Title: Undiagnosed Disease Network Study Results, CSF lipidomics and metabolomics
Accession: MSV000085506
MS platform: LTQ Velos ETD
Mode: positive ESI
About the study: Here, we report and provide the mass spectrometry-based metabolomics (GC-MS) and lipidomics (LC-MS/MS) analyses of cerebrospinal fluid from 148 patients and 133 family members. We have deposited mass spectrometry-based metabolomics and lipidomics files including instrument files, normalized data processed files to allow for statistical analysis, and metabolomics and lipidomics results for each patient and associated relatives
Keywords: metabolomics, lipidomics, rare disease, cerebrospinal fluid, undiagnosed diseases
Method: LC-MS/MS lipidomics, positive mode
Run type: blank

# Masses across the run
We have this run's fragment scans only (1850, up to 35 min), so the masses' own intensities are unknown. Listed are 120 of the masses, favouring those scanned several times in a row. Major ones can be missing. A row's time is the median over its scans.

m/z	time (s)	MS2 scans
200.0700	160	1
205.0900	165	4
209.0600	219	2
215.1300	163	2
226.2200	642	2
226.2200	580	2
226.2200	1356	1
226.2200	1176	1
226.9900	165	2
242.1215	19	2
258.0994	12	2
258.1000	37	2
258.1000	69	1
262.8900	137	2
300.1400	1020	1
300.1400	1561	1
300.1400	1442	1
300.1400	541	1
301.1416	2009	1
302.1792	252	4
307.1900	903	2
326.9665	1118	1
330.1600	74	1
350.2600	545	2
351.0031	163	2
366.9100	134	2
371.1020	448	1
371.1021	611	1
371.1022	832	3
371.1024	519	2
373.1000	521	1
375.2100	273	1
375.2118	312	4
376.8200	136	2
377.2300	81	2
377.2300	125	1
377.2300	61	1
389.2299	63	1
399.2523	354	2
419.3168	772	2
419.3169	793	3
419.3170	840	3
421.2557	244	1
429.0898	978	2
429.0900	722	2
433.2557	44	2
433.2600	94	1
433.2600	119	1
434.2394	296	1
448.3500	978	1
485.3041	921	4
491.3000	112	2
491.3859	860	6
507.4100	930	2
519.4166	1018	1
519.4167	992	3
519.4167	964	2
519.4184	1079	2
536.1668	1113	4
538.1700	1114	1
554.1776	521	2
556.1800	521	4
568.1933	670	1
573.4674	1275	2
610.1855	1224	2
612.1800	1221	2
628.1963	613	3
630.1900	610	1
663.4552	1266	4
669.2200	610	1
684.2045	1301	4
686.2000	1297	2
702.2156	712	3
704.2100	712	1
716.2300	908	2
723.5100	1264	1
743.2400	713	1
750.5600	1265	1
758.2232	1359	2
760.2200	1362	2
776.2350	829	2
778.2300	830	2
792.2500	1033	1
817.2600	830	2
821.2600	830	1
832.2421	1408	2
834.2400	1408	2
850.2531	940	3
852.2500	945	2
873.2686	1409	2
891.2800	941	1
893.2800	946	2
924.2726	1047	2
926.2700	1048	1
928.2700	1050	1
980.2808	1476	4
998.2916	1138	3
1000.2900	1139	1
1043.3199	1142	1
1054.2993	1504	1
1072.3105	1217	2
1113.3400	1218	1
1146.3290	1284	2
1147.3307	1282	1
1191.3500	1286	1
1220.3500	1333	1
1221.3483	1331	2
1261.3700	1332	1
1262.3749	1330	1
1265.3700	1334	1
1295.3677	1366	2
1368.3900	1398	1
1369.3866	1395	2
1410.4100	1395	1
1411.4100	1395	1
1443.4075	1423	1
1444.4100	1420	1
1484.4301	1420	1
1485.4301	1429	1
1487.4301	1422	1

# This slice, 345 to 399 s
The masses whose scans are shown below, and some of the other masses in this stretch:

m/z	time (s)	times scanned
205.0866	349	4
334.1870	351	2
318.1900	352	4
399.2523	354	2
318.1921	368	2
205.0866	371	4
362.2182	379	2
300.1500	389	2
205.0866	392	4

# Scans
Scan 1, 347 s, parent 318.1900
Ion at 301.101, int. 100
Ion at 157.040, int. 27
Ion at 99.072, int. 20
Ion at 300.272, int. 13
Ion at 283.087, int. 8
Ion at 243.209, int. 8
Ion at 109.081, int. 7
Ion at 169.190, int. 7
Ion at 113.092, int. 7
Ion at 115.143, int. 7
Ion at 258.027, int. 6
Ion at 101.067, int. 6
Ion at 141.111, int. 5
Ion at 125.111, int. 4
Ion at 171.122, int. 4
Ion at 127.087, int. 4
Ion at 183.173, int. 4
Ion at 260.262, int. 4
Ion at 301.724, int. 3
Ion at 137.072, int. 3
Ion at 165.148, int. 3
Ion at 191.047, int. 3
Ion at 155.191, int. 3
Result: Composition C15H28NO6+; not identified further. This scan alone may not settle the call. Some main peaks are unassigned, so the spectrum may be mixed.

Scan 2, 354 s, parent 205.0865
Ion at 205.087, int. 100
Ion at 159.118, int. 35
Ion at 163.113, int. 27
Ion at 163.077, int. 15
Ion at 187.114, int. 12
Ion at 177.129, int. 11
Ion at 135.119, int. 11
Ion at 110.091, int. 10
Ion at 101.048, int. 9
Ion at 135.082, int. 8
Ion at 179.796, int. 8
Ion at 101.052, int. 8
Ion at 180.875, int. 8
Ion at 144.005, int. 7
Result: Ion formula probably C12H13O3+. This scan alone may not settle the call.

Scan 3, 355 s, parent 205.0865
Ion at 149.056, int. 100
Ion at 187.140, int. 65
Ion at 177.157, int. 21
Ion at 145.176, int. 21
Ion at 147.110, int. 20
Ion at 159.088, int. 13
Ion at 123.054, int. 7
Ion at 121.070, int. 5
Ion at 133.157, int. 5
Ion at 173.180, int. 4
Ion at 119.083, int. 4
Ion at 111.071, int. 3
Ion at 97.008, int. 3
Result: Ion formula probably C12H13O3+. This scan alone may not settle the call. Some main peaks are unassigned, so the spectrum may be mixed.

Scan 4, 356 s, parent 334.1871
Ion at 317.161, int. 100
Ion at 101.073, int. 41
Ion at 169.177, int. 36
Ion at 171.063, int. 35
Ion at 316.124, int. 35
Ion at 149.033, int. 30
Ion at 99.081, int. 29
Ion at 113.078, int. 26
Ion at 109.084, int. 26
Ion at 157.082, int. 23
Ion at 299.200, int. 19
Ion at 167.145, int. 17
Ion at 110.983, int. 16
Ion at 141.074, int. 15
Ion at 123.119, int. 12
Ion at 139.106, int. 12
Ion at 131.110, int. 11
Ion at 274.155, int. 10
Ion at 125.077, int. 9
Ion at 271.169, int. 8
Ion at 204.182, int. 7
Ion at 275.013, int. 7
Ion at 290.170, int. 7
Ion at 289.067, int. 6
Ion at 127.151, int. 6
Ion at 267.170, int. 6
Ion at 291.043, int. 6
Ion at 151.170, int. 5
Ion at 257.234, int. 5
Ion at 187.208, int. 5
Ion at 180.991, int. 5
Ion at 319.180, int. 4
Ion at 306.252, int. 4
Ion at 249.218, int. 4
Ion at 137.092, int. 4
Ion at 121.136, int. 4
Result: Losses from the precursor: NH3 to 317.161, C8H13NO5 to 131.110.

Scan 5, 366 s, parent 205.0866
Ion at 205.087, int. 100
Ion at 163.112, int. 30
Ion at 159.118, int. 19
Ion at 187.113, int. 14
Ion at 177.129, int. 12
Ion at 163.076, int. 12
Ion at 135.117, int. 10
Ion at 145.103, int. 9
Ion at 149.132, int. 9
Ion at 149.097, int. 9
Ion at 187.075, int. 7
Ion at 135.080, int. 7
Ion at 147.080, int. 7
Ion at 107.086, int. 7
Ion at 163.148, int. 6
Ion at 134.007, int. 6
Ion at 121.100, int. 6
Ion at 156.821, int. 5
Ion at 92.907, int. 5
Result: Ion formula probably C12H13O3+. This scan alone may not settle the call.

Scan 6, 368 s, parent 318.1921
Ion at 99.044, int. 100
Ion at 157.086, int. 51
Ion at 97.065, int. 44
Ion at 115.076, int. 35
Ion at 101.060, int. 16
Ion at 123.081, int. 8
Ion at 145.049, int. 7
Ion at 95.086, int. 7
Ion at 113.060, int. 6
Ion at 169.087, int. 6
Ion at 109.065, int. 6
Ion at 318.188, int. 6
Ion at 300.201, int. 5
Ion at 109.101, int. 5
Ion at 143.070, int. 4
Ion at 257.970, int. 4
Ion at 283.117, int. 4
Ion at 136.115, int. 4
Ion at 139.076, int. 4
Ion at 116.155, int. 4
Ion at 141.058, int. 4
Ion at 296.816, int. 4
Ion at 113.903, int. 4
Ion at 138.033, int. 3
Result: C15H28NO6+; most likely C15H24O6 as [M+NH4]+. No structure assigned. This scan alone may not settle the call.
Assigned peaks: 318.188 precursor | 169.087 C9H13O3+ (C6H15NO3 lost) | 157.086 C8H13O3+ (C7H15NO3 lost) | 145.049 C6H9O4+ (C9H19NO2 lost) | 143.070 C7H11O3+ (C8H17NO3 lost) | 123.081 C8H11O+ (C7H17NO5 lost) | 115.076 C6H11O2+ | 113.060 C6H9O2+ | 109.101 C8H13+ | 109.065 C7H9O+ | 101.060 C5H9O2+ | 99.044 C5H7O2+ | 97.065 C6H9O+ | 95.086 C7H11+

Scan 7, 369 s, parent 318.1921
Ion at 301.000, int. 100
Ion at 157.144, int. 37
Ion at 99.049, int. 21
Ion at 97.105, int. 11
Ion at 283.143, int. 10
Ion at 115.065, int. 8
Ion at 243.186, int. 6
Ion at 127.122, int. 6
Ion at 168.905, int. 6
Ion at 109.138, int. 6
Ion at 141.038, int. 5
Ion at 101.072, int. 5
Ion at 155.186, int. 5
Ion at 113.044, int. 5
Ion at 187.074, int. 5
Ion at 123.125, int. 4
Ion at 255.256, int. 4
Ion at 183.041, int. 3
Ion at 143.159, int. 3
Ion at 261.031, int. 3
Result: Composition C15H28NO6+; not identified further. This scan alone may not settle the call. Some main peaks are unassigned, so the spectrum may be mixed.

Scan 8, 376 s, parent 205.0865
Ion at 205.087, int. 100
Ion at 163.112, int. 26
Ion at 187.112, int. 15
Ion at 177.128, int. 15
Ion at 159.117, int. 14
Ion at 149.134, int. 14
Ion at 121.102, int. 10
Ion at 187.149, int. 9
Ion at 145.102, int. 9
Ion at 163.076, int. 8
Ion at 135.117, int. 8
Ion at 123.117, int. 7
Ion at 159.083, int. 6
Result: Ion formula probably C12H13O3+. This scan alone may not settle the call.

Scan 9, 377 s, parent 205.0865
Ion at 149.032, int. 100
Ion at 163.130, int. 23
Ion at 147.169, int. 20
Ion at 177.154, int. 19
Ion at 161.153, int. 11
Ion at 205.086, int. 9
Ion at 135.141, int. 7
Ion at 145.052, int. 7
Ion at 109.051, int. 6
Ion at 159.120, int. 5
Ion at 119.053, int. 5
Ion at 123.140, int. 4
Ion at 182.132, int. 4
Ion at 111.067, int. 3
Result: Ion formula probably C12H13O3+. This scan alone may not settle the call. Some main peaks are unassigned, so the spectrum may be mixed.

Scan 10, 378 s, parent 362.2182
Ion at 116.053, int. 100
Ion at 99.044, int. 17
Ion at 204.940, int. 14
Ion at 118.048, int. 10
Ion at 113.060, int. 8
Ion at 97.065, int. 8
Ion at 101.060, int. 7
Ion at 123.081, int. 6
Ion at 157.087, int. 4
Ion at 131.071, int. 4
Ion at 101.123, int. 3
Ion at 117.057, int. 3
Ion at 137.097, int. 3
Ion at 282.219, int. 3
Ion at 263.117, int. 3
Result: Ion formula probably C17H32NO7+. The call may need more than this one scan. Some main peaks are unassigned, so the spectrum may be mixed.

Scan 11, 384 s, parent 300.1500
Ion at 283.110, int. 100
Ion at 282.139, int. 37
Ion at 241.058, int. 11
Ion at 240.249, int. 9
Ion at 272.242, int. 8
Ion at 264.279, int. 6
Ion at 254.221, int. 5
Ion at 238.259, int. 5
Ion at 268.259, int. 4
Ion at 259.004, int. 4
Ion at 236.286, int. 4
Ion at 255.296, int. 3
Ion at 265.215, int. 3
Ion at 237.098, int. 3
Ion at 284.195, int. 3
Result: Ranked ion formulas (unconfirmed): C14H23ClN3O2+ 0.14. Losses from the precursor: H2O to 282.139.

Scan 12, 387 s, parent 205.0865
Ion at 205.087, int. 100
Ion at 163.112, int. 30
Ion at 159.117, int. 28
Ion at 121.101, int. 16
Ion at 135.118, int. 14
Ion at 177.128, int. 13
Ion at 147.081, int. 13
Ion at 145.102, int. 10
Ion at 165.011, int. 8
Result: Ion formula probably C12H13O3+. This scan alone may not settle the call.

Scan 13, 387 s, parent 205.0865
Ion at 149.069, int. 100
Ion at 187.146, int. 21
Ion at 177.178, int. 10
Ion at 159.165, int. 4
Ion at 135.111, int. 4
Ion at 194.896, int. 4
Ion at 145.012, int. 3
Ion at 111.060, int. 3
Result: Ion formula probably C12H13O3+. This scan alone may not settle the call. Some main peaks are unassigned, so the spectrum may be mixed.

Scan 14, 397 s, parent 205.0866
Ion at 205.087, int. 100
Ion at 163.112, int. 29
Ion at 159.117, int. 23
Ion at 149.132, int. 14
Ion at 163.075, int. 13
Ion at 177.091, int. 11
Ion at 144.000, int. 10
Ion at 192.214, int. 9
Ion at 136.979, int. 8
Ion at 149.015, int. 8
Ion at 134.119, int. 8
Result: Ion formula probably C12H13O3+. This scan alone may not settle the call.

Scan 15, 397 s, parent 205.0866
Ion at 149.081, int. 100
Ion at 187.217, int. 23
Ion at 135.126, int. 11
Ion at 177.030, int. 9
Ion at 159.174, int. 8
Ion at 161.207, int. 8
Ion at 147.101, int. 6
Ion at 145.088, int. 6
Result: Ion formula probably C12H13O3+. This scan alone may not settle the call. Some main peaks are unassigned, so the spectrum may be mixed.

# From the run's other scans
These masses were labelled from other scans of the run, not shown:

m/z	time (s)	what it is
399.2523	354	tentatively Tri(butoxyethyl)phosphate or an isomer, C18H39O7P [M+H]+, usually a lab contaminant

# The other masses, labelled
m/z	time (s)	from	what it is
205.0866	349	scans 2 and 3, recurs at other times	tentatively C12H13O3+ (perhaps background, or a peak's tail)
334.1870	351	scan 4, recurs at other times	unassigned (perhaps background, or a peak's tail)
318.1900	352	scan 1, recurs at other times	probably C15H28NO6+ (the spectrum may be mixed) (perhaps background, or a peak's tail)
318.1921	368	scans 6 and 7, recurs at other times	probably C15H24O6 [M+NH4]+ (perhaps background, or a peak's tail)
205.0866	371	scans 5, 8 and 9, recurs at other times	tentatively C12H13O3+ (perhaps background, or a peak's tail)
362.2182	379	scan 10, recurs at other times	tentatively C17H32NO7+ (the spectrum may be mixed) (perhaps background, or a peak's tail)
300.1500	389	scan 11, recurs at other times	unassigned (perhaps background, or a peak's tail)
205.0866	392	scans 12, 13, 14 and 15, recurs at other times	tentatively C12H13O3+ (perhaps background, or a peak's tail)